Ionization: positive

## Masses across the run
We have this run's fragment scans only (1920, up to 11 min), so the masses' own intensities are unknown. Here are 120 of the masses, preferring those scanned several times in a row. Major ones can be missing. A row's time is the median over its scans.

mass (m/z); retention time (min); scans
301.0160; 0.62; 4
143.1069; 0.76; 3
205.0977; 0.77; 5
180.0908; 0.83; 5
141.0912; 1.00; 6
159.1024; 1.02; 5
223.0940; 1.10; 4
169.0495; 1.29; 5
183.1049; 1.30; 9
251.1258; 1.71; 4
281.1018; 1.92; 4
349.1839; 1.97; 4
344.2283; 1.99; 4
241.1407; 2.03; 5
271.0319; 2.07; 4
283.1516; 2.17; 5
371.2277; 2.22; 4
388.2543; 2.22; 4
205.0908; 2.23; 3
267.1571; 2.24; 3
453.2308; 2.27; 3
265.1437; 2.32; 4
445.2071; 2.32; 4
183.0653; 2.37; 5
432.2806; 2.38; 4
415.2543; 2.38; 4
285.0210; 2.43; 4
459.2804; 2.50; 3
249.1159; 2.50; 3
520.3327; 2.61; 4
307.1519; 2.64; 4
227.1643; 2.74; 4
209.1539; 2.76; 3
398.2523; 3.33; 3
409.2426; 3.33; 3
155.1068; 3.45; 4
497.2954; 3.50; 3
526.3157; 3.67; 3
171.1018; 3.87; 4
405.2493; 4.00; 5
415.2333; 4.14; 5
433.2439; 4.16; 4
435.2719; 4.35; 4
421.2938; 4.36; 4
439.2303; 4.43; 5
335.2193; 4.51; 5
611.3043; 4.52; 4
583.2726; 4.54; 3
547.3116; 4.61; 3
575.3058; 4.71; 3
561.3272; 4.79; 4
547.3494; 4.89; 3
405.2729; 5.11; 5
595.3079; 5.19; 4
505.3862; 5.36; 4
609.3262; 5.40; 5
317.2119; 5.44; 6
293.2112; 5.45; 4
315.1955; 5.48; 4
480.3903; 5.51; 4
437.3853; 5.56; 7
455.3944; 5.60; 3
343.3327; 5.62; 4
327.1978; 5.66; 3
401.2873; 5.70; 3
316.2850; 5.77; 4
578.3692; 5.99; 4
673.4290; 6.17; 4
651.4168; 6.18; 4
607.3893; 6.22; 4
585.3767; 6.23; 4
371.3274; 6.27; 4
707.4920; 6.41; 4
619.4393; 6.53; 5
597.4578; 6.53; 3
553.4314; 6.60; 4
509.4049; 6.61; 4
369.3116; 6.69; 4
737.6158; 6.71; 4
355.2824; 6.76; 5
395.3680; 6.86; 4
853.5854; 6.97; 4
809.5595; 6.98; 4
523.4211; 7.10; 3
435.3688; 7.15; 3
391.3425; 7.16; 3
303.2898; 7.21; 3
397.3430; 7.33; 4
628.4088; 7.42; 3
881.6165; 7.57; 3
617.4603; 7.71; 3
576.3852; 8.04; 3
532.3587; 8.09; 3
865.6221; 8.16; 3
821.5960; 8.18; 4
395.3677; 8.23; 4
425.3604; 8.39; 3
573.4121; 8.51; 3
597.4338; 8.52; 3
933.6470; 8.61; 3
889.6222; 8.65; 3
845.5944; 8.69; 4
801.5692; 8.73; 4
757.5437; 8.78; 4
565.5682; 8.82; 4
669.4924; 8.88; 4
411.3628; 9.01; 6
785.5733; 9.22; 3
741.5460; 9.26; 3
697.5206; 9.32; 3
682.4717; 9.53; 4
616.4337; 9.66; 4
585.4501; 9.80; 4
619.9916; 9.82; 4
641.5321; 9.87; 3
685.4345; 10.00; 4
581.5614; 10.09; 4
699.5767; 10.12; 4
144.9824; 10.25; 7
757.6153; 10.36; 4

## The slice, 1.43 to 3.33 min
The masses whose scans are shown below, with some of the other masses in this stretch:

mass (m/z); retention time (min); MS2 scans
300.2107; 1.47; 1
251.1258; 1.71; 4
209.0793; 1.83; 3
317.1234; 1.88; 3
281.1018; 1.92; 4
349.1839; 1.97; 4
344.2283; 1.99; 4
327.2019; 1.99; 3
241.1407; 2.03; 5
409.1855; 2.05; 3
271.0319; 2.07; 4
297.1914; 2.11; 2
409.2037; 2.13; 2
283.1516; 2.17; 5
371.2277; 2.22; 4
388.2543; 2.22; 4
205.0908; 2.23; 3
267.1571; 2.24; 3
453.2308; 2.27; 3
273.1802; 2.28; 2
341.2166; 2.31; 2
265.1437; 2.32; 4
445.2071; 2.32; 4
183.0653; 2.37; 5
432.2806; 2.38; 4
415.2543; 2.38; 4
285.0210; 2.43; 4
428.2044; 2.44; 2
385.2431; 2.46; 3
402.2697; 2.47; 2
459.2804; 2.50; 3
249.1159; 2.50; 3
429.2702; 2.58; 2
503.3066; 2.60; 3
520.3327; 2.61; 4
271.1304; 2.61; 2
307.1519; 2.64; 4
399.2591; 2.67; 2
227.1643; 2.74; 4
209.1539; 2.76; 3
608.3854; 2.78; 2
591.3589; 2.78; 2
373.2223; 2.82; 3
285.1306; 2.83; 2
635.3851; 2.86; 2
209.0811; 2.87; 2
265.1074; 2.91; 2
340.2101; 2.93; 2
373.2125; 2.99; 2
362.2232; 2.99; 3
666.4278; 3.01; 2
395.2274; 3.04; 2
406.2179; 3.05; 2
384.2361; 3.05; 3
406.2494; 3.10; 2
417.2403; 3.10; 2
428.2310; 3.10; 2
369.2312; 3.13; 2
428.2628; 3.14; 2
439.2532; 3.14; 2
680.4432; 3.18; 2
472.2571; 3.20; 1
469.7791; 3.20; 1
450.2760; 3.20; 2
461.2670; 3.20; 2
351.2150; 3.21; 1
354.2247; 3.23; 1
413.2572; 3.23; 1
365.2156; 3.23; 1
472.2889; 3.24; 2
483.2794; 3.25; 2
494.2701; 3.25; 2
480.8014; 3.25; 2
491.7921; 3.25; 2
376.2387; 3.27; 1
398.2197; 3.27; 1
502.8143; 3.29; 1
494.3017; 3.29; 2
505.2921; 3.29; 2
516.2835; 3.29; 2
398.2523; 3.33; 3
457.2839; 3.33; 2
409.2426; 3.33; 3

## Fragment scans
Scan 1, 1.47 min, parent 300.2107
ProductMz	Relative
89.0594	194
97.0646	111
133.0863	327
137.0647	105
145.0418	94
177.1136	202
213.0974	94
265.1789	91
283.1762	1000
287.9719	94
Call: Low-mass fragments fit 89.0594 C4H9O2+.

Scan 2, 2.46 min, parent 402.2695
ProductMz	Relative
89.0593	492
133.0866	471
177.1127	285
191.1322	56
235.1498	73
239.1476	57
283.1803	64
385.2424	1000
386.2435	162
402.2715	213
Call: Ion formula C17H40NO9+; adduct and structure open. This ion alone may not settle the call.
Peak formulas, by exact mass:
402.2715 = precursor
385.2424 = C17H37O9+
89.0593 = C4H9O2+

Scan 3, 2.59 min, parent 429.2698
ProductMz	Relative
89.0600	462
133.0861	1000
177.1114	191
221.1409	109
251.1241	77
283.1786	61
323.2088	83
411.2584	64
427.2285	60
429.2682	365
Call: Ion formula C19H41O10+; adduct and structure open.
Peak formulas, by exact mass:
429.2682 = precursor
411.2584 = C19H39O9+
89.0600 = C4H9O2+

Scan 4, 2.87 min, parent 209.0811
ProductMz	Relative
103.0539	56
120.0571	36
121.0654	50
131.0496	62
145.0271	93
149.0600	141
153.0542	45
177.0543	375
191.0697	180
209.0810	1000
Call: Level 3: C11H12O4 | [M+H]+ | Sinapaldehyde or isomer | COc1cc(C=CC=O)cc(OC)c1O.
Peak formulas, by exact mass:
209.0810 = precursor
191.0697 = C11H11O3+
177.0543 = C10H9O3+
153.0542 = C8H9O3+
149.0600 = C9H9O2+
131.0496 = C9H7O+
121.0654 = C8H9O+

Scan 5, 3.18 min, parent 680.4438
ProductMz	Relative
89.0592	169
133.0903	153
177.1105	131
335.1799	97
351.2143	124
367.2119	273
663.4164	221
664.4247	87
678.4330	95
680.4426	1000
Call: Neutral losses: NH3 to 663.4164. Low-mass fragments fit 89.0592 C4H9O2+.

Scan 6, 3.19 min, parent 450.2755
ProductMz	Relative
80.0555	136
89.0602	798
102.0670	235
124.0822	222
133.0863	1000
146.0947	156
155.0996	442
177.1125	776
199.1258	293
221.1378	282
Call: Low-mass fragments fit 89.0602 C4H9O2+.

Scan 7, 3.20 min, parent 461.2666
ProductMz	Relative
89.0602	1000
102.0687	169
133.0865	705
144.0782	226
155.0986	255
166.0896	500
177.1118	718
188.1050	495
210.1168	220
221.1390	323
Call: Low-mass fragments fit 89.0602 C4H9O2+.

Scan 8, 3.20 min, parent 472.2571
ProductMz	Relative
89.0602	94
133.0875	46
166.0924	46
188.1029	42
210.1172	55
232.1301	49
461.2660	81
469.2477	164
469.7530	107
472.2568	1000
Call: Low-mass fragments fit 89.0602 C4H9O2+.

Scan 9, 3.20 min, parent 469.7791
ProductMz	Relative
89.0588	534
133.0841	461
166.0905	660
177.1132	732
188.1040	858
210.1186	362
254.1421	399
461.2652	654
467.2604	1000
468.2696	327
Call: Unassigned.

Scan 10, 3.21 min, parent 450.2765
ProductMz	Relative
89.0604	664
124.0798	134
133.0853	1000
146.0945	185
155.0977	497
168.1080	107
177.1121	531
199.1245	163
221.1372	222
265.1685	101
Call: Low-mass fragments fit 89.0604 C4H9O2+.

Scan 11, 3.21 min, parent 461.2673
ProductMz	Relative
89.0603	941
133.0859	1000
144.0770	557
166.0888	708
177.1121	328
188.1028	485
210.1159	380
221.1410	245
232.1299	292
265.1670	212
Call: Low-mass fragments fit 144.0770 C5H10N3O2+, 89.0603 C4H9O2+.

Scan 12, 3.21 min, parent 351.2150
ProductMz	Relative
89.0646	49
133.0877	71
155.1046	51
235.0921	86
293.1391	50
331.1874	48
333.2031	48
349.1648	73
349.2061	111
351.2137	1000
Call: No annotation.

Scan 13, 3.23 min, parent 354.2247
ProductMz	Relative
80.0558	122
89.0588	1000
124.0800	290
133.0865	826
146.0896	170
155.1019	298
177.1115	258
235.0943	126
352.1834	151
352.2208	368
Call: Not annotated.

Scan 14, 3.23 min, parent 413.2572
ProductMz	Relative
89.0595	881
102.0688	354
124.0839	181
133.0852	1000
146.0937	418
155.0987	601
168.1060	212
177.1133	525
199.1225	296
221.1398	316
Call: Low-mass fragments fit 89.0595 C4H9O2+.

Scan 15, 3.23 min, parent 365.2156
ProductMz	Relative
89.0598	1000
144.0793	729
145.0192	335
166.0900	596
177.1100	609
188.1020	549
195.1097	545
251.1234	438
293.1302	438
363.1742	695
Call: Low-mass fragments fit 89.0598 C4H9O2+.

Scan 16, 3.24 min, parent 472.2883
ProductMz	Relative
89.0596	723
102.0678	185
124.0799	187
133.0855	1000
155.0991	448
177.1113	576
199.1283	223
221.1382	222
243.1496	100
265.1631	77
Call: Best ion formula, uncertain: C24H42NO8+. This scan alone may not settle the call.
Peak formulas, by exact mass:
221.1382 = C10H21O5+
89.0596 = C4H9O2+

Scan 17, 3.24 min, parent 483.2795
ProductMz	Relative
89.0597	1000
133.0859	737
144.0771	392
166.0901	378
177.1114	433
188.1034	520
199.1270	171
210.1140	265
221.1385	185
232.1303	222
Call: Best ion formula, uncertain: C22H43O11+. This ion alone may not settle the call.
Peak formulas, by exact mass:
221.1385 = C10H21O5+
89.0597 = C4H9O2+

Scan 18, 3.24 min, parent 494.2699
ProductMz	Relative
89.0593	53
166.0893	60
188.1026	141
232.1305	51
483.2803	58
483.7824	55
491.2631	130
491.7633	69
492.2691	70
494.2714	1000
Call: Low-mass fragments fit 89.0593 C4H9O2+.

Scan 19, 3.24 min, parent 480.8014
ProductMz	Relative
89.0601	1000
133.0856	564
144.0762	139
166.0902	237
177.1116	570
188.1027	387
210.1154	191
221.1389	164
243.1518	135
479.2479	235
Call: Low-mass fragments fit 144.0762 C5H10N3O2+, 89.0601 C4H9O2+.

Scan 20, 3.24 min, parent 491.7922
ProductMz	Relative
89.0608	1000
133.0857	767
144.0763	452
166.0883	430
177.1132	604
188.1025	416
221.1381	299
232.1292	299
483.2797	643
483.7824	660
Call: Low-mass fragments fit 144.0763 C5H10N3O2+.

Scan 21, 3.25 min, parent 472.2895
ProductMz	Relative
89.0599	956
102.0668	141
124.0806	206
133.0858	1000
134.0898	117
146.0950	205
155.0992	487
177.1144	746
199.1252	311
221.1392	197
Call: Best ion formula, uncertain: C24H42NO8+. This scan alone may not settle the call.
Peak formulas, by exact mass:
221.1392 = C10H21O5+
89.0599 = C4H9O2+

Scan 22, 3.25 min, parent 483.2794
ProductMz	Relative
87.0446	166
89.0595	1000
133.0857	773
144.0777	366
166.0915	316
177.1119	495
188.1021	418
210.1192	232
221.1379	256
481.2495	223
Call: Low-mass fragments fit 89.0595 C4H9O2+, 87.0446 C4H7O2+.

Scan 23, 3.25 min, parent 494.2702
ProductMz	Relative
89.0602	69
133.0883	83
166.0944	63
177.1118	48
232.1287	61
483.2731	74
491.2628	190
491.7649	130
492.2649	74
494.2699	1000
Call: Best ion formula, uncertain: C24H41NNaO8+. This ion alone may not settle the call.

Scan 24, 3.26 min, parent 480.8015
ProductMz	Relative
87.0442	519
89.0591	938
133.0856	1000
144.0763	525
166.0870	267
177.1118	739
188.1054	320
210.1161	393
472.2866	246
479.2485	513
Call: Low-mass fragments fit 166.0870 C9H12NO2+, 144.0763 C5H10N3O2+, 89.0591 C4H9O2+, 87.0442 C4H7O2+.

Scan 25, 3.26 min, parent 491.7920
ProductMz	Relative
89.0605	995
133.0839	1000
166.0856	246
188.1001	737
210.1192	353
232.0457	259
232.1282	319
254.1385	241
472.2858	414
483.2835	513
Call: Low-mass fragments fit 89.0605 C4H9O2+.

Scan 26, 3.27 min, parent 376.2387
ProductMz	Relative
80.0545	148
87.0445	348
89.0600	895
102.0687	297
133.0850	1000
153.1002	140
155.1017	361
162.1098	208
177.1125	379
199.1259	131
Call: Low-mass fragments fit 89.0600 C4H9O2+, 87.0445 C4H7O2+.

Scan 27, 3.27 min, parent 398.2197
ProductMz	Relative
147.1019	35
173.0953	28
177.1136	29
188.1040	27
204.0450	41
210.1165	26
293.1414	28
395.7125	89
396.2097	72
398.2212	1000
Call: Low-mass fragments fit 147.1019 C7H15O3+.

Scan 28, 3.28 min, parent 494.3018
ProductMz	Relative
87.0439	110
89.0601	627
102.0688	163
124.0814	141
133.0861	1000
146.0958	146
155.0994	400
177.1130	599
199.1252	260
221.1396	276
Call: Low-mass fragments fit 146.0958 C10H12N+, 89.0601 C4H9O2+, 87.0439 C4H7O2+.

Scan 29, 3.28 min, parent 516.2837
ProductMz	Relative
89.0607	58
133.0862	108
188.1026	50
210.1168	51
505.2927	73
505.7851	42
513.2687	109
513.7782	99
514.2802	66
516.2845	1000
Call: Best ion formula, uncertain: C22H46NO10S+. This scan alone may not settle the call.

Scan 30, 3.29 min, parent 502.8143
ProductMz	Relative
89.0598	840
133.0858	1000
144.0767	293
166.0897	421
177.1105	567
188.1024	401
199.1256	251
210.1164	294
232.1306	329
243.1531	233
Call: Low-mass fragments fit 144.0767 C5H10N3O2+, 89.0598 C4H9O2+.

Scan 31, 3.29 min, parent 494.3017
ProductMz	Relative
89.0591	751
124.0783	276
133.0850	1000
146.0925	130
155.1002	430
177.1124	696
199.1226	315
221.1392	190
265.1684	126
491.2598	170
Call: Low-mass fragments fit 146.0925 C5H12N3O2+, 89.0591 C4H9O2+.

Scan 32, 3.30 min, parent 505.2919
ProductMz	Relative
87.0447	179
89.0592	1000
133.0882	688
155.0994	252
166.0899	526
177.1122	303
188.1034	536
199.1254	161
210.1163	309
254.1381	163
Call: Low-mass fragments fit 89.0592 C4H9O2+, 87.0447 C4H7O2+.

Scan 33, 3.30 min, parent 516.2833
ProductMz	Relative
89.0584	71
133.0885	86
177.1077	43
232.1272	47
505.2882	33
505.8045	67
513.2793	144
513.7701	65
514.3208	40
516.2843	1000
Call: Best ion formula, uncertain: C22H46NO10S+. This scan alone may not settle the call.

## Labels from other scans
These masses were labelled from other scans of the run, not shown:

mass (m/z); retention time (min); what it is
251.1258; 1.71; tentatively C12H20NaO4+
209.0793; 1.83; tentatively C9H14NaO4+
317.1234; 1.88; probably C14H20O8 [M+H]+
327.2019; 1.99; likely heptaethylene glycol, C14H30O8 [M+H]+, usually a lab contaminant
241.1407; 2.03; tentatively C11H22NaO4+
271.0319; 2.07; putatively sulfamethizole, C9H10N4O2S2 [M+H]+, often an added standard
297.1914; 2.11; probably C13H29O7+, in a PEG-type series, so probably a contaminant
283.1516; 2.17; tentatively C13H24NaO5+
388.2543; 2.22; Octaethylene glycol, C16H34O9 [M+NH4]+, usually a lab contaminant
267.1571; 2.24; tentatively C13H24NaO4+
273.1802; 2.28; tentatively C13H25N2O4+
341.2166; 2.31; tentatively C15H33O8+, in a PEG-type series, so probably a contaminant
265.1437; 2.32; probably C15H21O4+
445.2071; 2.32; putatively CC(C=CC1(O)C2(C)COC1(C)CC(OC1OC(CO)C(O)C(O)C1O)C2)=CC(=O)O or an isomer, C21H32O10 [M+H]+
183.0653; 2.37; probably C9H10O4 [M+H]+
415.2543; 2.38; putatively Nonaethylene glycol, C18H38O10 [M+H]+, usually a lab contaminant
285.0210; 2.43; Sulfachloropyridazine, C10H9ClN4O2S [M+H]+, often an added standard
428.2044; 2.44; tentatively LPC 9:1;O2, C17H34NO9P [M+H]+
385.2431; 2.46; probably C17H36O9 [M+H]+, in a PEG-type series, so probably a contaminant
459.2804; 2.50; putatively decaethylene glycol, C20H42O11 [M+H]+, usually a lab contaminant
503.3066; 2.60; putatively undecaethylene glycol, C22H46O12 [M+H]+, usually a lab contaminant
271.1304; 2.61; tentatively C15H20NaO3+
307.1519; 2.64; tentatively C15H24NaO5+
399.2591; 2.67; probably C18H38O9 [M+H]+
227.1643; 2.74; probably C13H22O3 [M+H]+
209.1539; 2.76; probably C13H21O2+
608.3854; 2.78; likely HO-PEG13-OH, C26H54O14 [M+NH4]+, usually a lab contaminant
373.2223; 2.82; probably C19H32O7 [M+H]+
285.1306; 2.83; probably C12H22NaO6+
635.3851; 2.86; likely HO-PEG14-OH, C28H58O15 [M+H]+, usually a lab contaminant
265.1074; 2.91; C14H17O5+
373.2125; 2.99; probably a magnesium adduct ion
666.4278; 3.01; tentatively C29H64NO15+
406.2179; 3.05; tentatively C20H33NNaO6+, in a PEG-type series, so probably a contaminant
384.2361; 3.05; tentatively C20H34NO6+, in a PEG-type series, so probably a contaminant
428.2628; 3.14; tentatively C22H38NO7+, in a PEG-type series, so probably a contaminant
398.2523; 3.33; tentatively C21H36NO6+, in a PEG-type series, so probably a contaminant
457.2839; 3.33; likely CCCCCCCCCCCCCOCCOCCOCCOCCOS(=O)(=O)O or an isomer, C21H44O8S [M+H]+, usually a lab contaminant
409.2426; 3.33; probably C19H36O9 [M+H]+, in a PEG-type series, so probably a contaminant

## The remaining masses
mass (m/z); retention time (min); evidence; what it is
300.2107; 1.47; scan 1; unknown
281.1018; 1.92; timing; probably [M+H-2H2O]+ of the molecule that gives 317.1234 (C14H20O8)
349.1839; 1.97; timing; probably [M+Na]+ of the molecule that gives 327.2019 (likely heptaethylene glycol), usually a lab contaminant
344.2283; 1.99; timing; probably [M+NH4]+ of the molecule that gives 327.2019 (likely heptaethylene glycol), usually a lab contaminant
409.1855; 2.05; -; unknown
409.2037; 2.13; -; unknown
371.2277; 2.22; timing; probably [M+H]+ of the molecule that gives 388.2543 (Octaethylene glycol), usually a lab contaminant
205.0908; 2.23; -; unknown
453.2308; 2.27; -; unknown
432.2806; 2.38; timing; probably [M+NH4]+ of the molecule that gives 415.2543 (putatively Nonaethylene glycol), usually a lab contaminant
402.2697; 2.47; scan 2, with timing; probably [M+NH4]+ of the molecule that gives 385.2431 (C17H36O9), in a PEG-type series, so probably a contaminant
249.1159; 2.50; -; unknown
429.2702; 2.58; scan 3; C19H41O10+, in a PEG-type series, so probably a contaminant
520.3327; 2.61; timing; probably [M+NH4]+ of the molecule that gives 503.3066 (putatively undecaethylene glycol), usually a lab contaminant
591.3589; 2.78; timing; probably [M+H]+ of the molecule that gives 608.3854 (likely HO-PEG13-OH), usually a lab contaminant
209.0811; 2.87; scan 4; tentatively Sinapaldehyde or an isomer, C11H12O4 [M+H]+
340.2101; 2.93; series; probably an ethoxylated polymer, one of a series 44.026 Da apart in neutral mass
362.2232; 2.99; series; probably an ethoxylated polymer, one of a series 44.026 Da apart in neutral mass
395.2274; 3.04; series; probably an ethoxylated polymer, one of a series 44.026 Da apart in neutral mass
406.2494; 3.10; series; probably an ethoxylated polymer, one of a series 44.026 Da apart in neutral mass
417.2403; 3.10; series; probably an ethoxylated polymer, one of a series 44.026 Da apart in neutral mass
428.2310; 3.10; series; probably an ethoxylated polymer, one of a series 44.026 Da apart in neutral mass
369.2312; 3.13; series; probably an ethoxylated polymer, one of a series 44.026 Da apart in neutral mass
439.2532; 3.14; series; probably an ethoxylated polymer, one of a series 44.026 Da apart in neutral mass
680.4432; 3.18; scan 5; unknown
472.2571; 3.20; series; probably an ethoxylated polymer, one of a series 44.026 Da apart in neutral mass
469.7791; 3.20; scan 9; unknown
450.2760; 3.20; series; probably an ethoxylated polymer, one of a series 44.026 Da apart in neutral mass
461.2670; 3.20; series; probably an ethoxylated polymer, one of a series 44.026 Da apart in neutral mass
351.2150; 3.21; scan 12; unknown
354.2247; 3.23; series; probably an ethoxylated polymer, one of a series 44.026 Da apart in neutral mass
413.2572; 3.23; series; probably an ethoxylated polymer, one of a series 44.026 Da apart in neutral mass
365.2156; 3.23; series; probably an ethoxylated polymer, one of a series 44.026 Da apart in neutral mass
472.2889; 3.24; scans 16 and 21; tentatively C24H42NO8+, in a PEG-type series, so probably a contaminant
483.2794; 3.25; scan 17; tentatively C22H43O11+, in a PEG-type series, so probably a contaminant
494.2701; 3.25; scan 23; tentatively C24H41NNaO8+, in a PEG-type series, so probably a contaminant
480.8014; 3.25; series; probably an ethoxylated polymer, one of a series 44.026 Da apart in neutral mass
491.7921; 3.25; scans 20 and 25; unknown
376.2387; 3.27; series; probably an ethoxylated polymer, one of a series 44.026 Da apart in neutral mass
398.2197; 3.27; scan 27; unknown
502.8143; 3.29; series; probably an ethoxylated polymer, one of a series 44.026 Da apart in neutral mass
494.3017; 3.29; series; probably an ethoxylated polymer, one of a series 44.026 Da apart in neutral mass
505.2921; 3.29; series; probably an ethoxylated polymer, one of a series 44.026 Da apart in neutral mass
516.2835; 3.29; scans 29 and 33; tentatively C22H46NO10S+, in a PEG-type series, so probably a contaminant

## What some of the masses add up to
- At 1.88 min, 2 masses probably come from one molecule, C14H20O8: 317.1234 [M+H]+ and 281.1018 [M+H-2H2O]+.
- At 1.99 min, 3 masses probably come from one molecule, likely heptaethylene glycol (C14H30O8), usually a lab contaminant: 327.2019 [M+H]+, 349.1839 [M+Na]+ and 344.2283 [M+NH4]+.
- At 2.22 min, 2 masses probably come from one molecule, Octaethylene glycol (C16H34O9), usually a lab contaminant: 388.2543 [M+NH4]+ and 371.2277 [M+H]+.
- At 2.38 min, 2 masses probably come from one molecule, putatively Nonaethylene glycol (C18H38O10), usually a lab contaminant: 415.2543 [M+H]+ and 432.2806 [M+NH4]+.
- At 2.46 min, 2 masses probably come from one molecule, C17H36O9, in a PEG-type series, so probably a contaminant: 385.2431 [M+H]+ and 402.2697 [M+NH4]+.
- At 2.60 min, 2 masses probably come from one molecule, putatively undecaethylene glycol (C22H46O12), usually a lab contaminant: 503.3066 [M+H]+ and 520.3327 [M+NH4]+.
- At 2.78 min, 2 masses probably come from one molecule, likely HO-PEG13-OH (C26H54O14), usually a lab contaminant: 608.3854 [M+NH4]+ and 591.3589 [M+H]+.